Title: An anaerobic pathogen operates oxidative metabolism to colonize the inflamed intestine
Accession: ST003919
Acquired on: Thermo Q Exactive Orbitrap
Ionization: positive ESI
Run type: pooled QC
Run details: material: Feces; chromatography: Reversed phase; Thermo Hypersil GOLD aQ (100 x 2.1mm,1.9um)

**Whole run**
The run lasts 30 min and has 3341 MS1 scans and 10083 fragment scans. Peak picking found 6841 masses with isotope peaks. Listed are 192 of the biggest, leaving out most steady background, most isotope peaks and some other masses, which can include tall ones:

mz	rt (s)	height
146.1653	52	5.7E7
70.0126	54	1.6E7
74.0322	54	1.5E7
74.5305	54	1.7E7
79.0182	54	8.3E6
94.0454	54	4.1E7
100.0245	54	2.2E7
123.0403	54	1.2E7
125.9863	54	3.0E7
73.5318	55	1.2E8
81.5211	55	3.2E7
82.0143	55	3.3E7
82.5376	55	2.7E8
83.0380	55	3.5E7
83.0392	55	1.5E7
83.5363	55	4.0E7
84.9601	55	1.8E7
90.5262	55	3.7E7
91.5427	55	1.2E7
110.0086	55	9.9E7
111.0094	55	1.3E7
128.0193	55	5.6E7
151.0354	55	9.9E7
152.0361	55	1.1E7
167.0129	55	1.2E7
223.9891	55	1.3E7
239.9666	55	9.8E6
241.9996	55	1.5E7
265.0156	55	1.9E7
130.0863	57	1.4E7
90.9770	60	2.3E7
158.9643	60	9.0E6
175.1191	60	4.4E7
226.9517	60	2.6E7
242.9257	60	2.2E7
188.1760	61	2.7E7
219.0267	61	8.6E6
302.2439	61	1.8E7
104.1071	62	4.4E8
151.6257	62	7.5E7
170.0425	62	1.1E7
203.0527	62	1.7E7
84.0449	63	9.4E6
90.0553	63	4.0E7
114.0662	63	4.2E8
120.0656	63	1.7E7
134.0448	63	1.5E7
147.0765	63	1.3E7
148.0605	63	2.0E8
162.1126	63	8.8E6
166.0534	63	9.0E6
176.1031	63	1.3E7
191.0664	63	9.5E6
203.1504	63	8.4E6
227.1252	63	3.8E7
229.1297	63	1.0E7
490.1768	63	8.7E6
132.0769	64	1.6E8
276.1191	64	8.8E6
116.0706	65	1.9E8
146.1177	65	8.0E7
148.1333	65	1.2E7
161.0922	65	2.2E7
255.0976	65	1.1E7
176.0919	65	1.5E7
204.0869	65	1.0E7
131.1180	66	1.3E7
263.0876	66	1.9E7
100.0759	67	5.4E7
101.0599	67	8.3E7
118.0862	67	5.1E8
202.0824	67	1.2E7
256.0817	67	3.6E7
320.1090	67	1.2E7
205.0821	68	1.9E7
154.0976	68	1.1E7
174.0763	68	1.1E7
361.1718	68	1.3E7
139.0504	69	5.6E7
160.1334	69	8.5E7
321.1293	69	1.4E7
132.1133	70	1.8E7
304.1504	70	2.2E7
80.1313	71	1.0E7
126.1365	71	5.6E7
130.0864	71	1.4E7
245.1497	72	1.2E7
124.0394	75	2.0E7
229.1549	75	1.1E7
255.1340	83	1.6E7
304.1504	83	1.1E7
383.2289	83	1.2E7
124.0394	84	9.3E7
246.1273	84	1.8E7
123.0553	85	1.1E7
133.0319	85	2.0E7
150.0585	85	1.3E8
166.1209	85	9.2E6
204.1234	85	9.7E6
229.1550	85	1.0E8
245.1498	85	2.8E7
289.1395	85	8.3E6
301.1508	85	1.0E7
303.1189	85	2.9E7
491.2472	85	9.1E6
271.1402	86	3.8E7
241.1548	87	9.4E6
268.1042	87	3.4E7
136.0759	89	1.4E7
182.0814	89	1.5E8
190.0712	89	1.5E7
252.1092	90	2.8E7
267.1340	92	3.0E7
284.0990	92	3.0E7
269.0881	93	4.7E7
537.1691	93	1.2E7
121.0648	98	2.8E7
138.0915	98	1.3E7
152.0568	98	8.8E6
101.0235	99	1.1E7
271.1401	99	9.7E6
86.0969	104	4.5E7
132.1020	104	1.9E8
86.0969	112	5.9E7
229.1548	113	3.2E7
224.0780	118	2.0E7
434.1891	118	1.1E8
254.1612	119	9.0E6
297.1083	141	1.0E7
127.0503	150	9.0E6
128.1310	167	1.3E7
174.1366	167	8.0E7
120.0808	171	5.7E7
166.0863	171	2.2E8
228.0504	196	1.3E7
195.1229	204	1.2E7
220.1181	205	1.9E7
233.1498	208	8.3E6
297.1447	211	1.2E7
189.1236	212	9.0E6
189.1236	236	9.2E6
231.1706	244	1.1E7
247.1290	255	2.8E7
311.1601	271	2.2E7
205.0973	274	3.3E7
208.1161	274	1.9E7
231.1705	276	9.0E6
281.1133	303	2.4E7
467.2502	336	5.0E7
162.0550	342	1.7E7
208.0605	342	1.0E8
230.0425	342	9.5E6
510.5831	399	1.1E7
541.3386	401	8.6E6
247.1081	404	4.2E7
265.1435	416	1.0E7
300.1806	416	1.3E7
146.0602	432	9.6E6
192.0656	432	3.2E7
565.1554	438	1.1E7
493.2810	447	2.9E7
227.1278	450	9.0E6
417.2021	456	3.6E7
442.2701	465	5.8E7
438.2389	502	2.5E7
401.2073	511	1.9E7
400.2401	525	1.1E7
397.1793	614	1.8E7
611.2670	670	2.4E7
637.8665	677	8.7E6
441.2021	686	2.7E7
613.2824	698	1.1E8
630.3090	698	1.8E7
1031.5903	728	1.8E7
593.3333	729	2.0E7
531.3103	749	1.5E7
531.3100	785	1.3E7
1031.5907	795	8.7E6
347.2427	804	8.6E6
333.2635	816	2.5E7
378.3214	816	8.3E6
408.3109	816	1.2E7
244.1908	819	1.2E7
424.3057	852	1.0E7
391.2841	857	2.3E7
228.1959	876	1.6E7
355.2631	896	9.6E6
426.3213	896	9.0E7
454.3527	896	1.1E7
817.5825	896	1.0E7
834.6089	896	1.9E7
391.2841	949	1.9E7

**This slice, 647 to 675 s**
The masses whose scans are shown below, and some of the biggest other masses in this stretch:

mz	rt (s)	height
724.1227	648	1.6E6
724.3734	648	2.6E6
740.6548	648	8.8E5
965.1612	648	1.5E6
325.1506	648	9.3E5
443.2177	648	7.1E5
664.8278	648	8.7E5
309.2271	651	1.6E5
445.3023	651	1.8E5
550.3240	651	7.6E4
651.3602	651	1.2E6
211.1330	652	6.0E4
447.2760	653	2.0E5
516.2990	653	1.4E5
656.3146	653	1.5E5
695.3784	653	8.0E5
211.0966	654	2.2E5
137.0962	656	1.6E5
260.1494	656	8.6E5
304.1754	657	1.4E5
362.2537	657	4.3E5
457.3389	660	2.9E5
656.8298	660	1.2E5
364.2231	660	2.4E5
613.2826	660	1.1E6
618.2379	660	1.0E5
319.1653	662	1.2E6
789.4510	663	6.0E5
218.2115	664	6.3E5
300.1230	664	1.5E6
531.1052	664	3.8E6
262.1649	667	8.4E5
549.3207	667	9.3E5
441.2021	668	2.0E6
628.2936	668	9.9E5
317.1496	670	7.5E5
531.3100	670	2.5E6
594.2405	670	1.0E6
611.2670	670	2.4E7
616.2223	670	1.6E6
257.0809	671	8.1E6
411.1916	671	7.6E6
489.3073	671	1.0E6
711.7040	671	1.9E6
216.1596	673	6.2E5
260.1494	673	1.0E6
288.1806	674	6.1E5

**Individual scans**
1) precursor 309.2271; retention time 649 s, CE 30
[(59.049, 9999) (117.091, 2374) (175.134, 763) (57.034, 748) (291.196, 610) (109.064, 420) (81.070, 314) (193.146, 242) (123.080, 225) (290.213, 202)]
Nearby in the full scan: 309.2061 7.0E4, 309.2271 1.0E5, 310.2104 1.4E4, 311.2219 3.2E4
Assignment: Composition C15H33O6+; not identified further. (p = 1.00).
Assigned peaks:
m/z 57.034 C3H5O+
m/z 59.049 C3H7O+
m/z 109.064 C7H9O+
m/z 117.091 C6H13O2+
m/z 175.134 C9H19O3+

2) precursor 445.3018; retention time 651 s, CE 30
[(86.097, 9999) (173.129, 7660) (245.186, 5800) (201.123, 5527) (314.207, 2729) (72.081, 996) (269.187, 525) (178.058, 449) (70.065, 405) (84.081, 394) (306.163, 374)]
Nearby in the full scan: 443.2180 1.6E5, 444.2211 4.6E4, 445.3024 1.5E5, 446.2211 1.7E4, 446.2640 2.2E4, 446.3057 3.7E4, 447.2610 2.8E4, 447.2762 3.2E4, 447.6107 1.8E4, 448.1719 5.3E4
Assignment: Likely formula C21H40N4O6 ([M+H]+, ion C21H41N4O6+). (p = 0.98).
Assigned peaks:
m/z 70.065 C4H8N+
m/z 72.081 C4H10N+
m/z 86.097 C5H12N+
m/z 173.129 C8H17N2O2+
m/z 201.123 C9H17N2O3+
m/z 245.186 C12H25N2O3+
m/z 269.187 C14H25N2O3+
m/z 314.207 C15H28N3O4+

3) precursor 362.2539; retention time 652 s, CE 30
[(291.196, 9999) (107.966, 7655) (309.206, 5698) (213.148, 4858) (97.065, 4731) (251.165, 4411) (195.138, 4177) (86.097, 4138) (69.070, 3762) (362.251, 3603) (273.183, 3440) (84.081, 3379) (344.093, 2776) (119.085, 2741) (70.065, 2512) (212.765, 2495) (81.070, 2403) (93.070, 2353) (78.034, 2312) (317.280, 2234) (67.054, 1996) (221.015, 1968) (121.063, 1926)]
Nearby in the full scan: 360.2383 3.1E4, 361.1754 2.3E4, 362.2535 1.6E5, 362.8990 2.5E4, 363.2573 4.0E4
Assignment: Composition C18H36NO6+; not identified further. (p = 1.00).
Assigned peaks:
m/z 67.054 C5H7+
m/z 69.070 C5H9+
m/z 81.070 C6H9+
m/z 93.070 C7H9+
m/z 97.065 C6H9O+
m/z 119.085 C9H11+
m/z 195.138 C12H19O2+
m/z 251.165 C15H23O3+
m/z 291.196 C18H27O3+
m/z 309.206 C18H29O4+ (2 H2O + NH3 lost)
m/z 362.251 C18H36NO6+ (precursor)

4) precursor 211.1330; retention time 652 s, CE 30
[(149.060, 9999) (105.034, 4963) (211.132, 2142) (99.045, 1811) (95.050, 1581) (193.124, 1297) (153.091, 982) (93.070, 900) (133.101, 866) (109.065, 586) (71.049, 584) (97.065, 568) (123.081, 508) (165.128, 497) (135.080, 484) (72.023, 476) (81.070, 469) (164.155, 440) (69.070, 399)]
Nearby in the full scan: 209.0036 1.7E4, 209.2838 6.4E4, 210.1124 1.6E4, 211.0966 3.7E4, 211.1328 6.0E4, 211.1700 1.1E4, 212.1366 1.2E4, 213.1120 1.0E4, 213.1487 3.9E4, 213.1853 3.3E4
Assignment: Composition C12H19O3+; not identified further. (p = 1.00).
Assigned peaks:
m/z 71.049 C4H7O+
m/z 81.070 C6H9+
m/z 93.070 C7H9+
m/z 95.050 C6H7O+
m/z 97.065 C6H9O+
m/z 99.045 C5H7O2+
m/z 105.034 C7H5O+
m/z 109.065 C7H9O+
m/z 123.081 C8H11O+ (C4H8O2 lost)
m/z 133.101 C10H13+ (C2H6O3 lost)
m/z 135.080 C9H11O+ (C3H8O2 lost)
m/z 149.060 C9H9O2+
m/z 153.091 C9H13O2+ (C3H6O lost)
m/z 165.128 C11H17O+ (CH2O2 lost)
m/z 211.132 C12H19O3+ (precursor)

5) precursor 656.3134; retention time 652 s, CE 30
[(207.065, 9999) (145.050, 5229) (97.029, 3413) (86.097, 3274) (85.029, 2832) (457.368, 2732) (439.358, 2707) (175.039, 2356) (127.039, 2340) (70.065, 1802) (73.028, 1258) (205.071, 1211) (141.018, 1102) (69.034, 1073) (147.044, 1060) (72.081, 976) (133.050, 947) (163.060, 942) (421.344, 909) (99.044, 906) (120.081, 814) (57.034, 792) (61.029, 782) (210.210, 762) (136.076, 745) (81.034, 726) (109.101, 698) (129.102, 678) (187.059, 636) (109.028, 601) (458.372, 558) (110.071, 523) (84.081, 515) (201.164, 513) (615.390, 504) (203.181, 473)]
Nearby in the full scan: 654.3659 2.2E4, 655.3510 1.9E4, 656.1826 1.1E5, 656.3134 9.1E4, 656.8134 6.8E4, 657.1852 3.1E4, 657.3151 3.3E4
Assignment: Tentative composition C28H50NO16+. (p = 0.57) The spectrum may be mixed.
Assigned peaks:
m/z 57.034 C3H5O+
m/z 61.029 C2H5O2+
m/z 69.034 C4H5O+
m/z 73.028 C3H5O2+
m/z 81.034 C5H5O+
m/z 85.029 C4H5O2+
m/z 97.029 C5H5O2+
m/z 99.044 C5H7O2+
m/z 109.028 C6H5O2+
m/z 109.101 C8H13+
m/z 127.039 C6H7O3+
m/z 133.050 C5H9O4+
m/z 141.018 C6H5O4+
m/z 145.050 C6H9O4+
m/z 147.044 C9H7O2+
m/z 163.060 C6H11O5+
m/z 175.039 C10H7O3+
m/z 201.164 C15H21+
m/z 205.071 C8H13O6+
m/z 207.065 C11H11O4+

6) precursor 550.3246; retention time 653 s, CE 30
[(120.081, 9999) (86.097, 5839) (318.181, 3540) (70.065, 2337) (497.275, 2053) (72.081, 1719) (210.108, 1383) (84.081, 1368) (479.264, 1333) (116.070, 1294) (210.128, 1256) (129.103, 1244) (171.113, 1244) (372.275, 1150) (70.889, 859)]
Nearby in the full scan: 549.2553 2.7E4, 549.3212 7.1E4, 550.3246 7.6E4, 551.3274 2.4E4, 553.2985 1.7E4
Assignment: Fragments with one fitting formula: 171.113 C8H15N2O2+, 129.103 C6H13N2O+, 120.081 C8H10N+, 116.070 C5H10NO2+, 86.097 C5H12N+, 84.081 C5H10N+, 72.081 C4H10N+, 70.065 C4H8N+. Possible markers: 120.081 (phenylalanine immonium), 86.097 (leucine or isoleucine immonium), 70.065 (proline immonium). Candidate ion formulas, none certain: C27H44N5O7+, score 0.10. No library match.

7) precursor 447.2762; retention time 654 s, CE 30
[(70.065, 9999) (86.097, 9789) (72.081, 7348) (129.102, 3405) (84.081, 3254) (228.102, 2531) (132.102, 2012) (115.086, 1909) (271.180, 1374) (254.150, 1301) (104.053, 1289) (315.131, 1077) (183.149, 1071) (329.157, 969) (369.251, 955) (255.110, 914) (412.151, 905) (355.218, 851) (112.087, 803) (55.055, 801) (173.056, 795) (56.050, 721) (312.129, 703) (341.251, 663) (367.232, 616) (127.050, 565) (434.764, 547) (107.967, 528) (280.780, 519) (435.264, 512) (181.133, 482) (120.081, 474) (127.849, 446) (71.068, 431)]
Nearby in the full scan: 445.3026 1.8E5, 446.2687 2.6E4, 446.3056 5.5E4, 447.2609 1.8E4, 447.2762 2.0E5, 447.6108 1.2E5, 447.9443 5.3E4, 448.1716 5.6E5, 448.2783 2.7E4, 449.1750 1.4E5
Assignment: Fragments with one fitting formula: 173.056 C6H9N2O4+, 132.102 C6H14NO2+, 129.102 C6H13N2O+, 127.050 C5H7N2O2+, 115.086 C5H11N2O+, 112.087 C5H10N3+, 86.097 C5H12N+, 84.081 C5H10N+, 72.081 C4H10N+, 70.065 C4H8N+, 56.050 C3H6N+, 55.055 C4H7+. Possible markers: 86.097 (leucine or isoleucine immonium), 84.081 (lysine or pipecolate immonium), 70.065 (proline immonium). Formula: undetermined. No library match.

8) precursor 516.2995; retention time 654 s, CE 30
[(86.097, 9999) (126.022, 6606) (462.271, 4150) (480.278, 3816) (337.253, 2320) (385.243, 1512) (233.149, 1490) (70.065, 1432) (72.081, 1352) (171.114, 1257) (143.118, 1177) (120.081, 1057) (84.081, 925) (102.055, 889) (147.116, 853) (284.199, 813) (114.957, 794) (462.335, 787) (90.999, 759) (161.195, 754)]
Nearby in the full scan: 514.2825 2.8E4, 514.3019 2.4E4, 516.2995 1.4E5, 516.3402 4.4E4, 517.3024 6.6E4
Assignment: Mass differences fit 2 H2O to 480.278. Fragments with one fitting formula: 143.118 C7H15N2O+, 120.081 C8H10N+, 102.055 C4H8NO2+, 86.097 C5H12N+, 84.081 C5H10N+, 72.081 C4H10N+, 70.065 C4H8N+. Possible markers: 86.097 (leucine or isoleucine immonium). Formula: undetermined. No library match.

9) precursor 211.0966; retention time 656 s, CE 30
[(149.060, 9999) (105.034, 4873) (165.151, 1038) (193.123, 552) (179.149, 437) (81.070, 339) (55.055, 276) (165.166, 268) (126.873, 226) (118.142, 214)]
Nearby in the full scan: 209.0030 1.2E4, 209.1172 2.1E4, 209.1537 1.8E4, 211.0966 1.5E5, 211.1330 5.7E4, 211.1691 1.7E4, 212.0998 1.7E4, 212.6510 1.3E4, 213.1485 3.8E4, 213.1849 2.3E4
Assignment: Composition C11H15O4+; not identified further. This scan alone may not settle the call. (p = 0.95).
Structure candidates for C11H14O4 [M+H]+, most likely first:
2-(2-Hydroxyethoxy)ethyl benzoate, O=C(OCCOCCO)c1ccccc1: 39%
2-(methoxymethoxy)ethyl benzoate, COCOCCOC(=O)c1ccccc1: 3%
not listed: 58%
Assigned peaks:
m/z 105.034 C7H5O+
m/z 149.060 C9H9O2+ (C2H6O2 lost)

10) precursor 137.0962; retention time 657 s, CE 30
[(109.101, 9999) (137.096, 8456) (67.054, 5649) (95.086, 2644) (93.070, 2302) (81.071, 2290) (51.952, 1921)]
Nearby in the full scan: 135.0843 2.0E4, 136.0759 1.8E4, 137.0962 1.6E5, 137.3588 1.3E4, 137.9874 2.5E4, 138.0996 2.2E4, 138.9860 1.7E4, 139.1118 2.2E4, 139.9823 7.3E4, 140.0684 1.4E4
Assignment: Composition C9H13O+; not identified further. (p = 1.00).
Assigned peaks:
m/z 67.054 C5H7+ (C4H6O lost)
m/z 81.071 C6H9+ (C3H4O lost)
m/z 93.070 C7H9+ (C2H4O lost)
m/z 95.086 C7H11+ (C2H2O lost)
m/z 109.101 C8H13+ (CO lost)
m/z 137.096 C9H13O+ (precursor)

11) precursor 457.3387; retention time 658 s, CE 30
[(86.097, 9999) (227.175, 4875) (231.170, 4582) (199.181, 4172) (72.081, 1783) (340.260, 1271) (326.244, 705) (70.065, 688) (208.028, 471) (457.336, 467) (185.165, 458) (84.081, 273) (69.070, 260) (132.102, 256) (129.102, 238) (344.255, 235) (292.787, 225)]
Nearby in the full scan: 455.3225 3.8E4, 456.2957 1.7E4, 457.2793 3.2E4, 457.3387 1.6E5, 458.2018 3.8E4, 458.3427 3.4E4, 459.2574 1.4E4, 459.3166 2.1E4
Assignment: Likely formula C23H44N4O5 ([M+H]+, ion C23H45N4O5+). (p = 0.98).
Assigned peaks:
m/z 70.065 C4H8N+
m/z 72.081 C4H10N+
m/z 86.097 C5H12N+
m/z 185.165 C10H21N2O+
m/z 199.181 C11H23N2O+
m/z 227.175 C12H23N2O2+
m/z 231.170 C11H23N2O3+
m/z 326.244 C17H32N3O3+
m/z 340.260 C18H34N3O3+
m/z 457.336 C23H45N4O5+ (precursor)

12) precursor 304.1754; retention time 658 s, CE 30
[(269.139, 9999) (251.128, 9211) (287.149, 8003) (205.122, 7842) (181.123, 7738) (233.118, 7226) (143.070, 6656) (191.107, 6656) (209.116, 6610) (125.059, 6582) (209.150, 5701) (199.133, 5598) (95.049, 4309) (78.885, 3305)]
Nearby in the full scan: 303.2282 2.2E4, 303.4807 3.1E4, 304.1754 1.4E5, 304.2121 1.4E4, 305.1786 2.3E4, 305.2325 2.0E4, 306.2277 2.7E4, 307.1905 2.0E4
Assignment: Likely formula C14H22O6 ([M+NH4]+, ion C14H26NO6+). (p = 0.97).
Assigned peaks:
m/z 95.049 C6H7O+
m/z 125.059 C7H9O2+
m/z 143.070 C7H11O3+
m/z 181.123 C11H17O2+
m/z 191.107 C12H15O2+
m/z 199.133 C11H19O3+
m/z 205.122 C13H17O2+
m/z 233.118 C14H17O3+
m/z 251.128 C14H19O4+ (2 H2O + NH3 lost)
m/z 269.139 C14H21O5+ (H2O + NH3 lost)
m/z 287.149 C14H23O6+ (NH3 lost)

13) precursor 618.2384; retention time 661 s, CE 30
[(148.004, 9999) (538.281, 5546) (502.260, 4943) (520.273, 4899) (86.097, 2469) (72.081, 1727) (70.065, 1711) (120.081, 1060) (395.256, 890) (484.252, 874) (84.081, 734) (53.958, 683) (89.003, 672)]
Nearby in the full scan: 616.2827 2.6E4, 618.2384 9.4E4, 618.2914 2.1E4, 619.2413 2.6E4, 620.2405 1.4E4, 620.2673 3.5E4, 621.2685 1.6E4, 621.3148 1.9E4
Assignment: Likely formula C26H45NO10S2 ([M+Na]+, ion C26H45NNaO10S2+). (p = 0.96). Likely class: Steroids and steroid derivatives.
Structure candidates for C26H45NO10S2 [M+Na]+, most likely first:
CC(CCC(=O)NCCS(=O)(=O)O)C1CCC2C3C(OS(=O)(=O)O)CC4CC(O)CCC4(C)C3CC(O)C12C: 10%
3-Sulfocholyltaurine, CC(CCC(=O)NCCS(=O)(=O)O)C1CCC2C3C(O)CC4CC(OS(=O)(=O)O)CCC4(C)C3CC(O)C12C: 9%
CC(CCC(=O)NCCS(=O)(=O)O)C1CCC2C3C(OS(=O)(=O)O)C(O)C4CC(O)CCC4(C)C3CCC12C: 6%
not listed: 75%
Assigned peaks:
m/z 70.065 C4H8N+
m/z 72.081 C4H10N+
m/z 84.081 C5H10N+
m/z 86.097 C5H12N+
m/z 120.081 C8H10N+
m/z 502.260 C25H42O8S+•
m/z 538.281 C26H45NNaO7S+ (SO3 lost)

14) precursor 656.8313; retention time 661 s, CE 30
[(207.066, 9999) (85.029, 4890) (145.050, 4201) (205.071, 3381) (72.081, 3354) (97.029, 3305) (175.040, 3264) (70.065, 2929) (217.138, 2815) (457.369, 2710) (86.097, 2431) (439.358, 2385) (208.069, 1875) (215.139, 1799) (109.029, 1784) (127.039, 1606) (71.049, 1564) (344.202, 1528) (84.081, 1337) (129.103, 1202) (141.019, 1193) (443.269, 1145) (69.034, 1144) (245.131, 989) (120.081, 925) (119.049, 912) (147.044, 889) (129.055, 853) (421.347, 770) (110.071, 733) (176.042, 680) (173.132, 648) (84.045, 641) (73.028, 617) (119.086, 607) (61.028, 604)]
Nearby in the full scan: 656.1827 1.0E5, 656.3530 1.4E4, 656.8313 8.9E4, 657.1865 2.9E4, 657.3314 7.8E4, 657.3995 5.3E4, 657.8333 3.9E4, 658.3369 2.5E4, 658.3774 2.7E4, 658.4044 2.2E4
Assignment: Fragments with one fitting formula: 173.132 C13H17+, 145.050 C6H9O4+, 141.019 C6H5O4+, 129.103 C6H13N2O+, 129.055 C6H9O3+, 127.039 C6H7O3+, 120.081 C8H10N+, 119.086 C9H11+, 119.049 C8H7O+, 109.029 C6H5O2+, 97.029 C5H5O2+, 86.097 C5H12N+, 85.029 C4H5O2+, 84.081 C5H10N+, 84.045 C4H6NO+, 73.028 C3H5O2+, 72.081 C4H10N+, 71.049 C4H7O+, 70.065 C4H8N+, 69.034 C4H5O+, 61.028 C2H5O2+. Possible markers: 86.097 (leucine or isoleucine immonium), 70.065 (proline immonium). Formula: undetermined. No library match. The spectrum may be mixed.

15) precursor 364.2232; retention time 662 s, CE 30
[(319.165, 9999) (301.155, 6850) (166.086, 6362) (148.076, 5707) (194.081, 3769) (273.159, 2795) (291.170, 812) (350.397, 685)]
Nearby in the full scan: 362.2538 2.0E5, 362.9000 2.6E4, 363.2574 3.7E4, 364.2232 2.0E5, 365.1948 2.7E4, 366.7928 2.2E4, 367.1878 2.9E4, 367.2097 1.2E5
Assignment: C19H30N3O4+ fits the precursor's mass; [M+H]+ of C19H29N3O4. Structure not assigned.
Assigned peaks:
m/z 148.076 C9H10NO+
m/z 166.086 C9H12NO2+
m/z 194.081 C10H12NO3+
m/z 273.159 C16H21N2O2+ (C3H9NO2 lost)
m/z 291.170 C16H23N2O3+ (C3H7NO lost)
m/z 301.155 C17H21N2O3+
m/z 319.165 C17H23N2O4+ (C2H7N lost)

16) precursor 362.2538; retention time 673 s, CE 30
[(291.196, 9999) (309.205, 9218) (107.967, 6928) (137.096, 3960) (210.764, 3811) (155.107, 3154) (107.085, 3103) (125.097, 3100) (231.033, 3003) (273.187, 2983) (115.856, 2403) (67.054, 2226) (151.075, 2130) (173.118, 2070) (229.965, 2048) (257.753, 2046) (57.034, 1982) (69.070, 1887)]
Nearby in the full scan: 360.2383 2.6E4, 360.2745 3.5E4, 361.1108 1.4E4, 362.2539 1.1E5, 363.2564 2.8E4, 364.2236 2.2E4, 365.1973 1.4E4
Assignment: Tentative composition C18H36NO6+. (p = 0.70).
Structure candidates for C18H32O6 [M+NH4]+, most likely first:
delta14-10-PhytoF, CCC(O)C=CC1OC(C(O)CCCCCCCC(=O)O)CC1O: 36%
delta14-9-PhytoF, CCC(O)C=CC(O)C1CC(O)C(CCCCCCCC(=O)O)O1: 10%
FA 18:2+4O, CCC(O)C1CC(O)C(C=CC(O)CCCCCCCC(=O)O)O1: 7%
not listed: 47%
Assigned peaks:
m/z 57.034 C3H5O+
m/z 67.054 C5H7+
m/z 69.070 C5H9+
m/z 107.085 C8H11+
m/z 125.097 C8H13O+
m/z 137.096 C9H13O+
m/z 151.075 C9H11O2+
m/z 155.107 C9H15O2+
m/z 173.118 C9H17O3+
m/z 291.196 C18H27O3+
m/z 309.205 C18H29O4+ (2 H2O + NH3 lost)

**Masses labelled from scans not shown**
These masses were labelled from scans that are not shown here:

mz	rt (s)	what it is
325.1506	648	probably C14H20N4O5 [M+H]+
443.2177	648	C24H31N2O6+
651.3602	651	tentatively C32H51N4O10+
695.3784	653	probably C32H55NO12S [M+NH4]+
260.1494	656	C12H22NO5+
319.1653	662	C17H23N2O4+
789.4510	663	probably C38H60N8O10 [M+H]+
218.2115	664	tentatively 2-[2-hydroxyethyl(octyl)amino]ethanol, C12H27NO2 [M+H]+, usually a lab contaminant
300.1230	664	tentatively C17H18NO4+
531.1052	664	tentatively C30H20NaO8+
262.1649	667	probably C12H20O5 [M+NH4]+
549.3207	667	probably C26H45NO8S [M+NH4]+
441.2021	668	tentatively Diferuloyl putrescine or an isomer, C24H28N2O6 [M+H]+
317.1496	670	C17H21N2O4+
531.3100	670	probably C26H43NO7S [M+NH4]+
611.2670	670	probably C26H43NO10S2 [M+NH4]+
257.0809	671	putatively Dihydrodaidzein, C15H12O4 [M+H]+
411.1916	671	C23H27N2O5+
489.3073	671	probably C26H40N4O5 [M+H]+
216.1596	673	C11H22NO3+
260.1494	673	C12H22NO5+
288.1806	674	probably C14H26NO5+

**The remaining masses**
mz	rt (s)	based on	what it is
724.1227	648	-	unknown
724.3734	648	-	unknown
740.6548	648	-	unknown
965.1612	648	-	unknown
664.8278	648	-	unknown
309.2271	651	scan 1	C15H33O6+
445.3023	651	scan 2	probably C21H40N4O6 [M+H]+
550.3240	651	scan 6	unknown
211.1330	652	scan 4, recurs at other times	C12H19O3+ (perhaps background, or a peak's tail)
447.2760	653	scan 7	unknown
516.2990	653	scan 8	unknown
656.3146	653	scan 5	tentatively C28H50NO16+ (the spectrum may be mixed)
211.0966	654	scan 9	probably C11H15O4+
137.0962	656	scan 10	C9H13O+
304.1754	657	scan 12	probably C14H22O6 [M+NH4]+
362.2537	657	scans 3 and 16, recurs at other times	C18H36NO6+ (perhaps background, or a peak's tail)
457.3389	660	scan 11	probably C23H44N4O5 [M+H]+
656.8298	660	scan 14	unknown
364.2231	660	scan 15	probably C19H29N3O4 [M+H]+
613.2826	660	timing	probably [M+NH4]+ of the molecule that gives 618.2379 (C26H45NO10S2)
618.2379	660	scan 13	probably C26H45NO10S2 [M+Na]+
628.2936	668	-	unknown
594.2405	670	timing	probably [M+H]+ of the molecule that gives 611.2670 (C26H43NO10S2)
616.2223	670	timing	probably [M+Na]+ of the molecule that gives 611.2670 (C26H43NO10S2)
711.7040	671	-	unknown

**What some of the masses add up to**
- At 660 s, 2 masses probably come from one molecule, C26H45NO10S2: 618.2379 [M+Na]+ and 613.2826 [M+NH4]+.
- At 670 s, 3 masses probably come from one molecule, C26H43NO10S2: 611.2670 [M+NH4]+, 594.2405 [M+H]+ and 616.2223 [M+Na]+.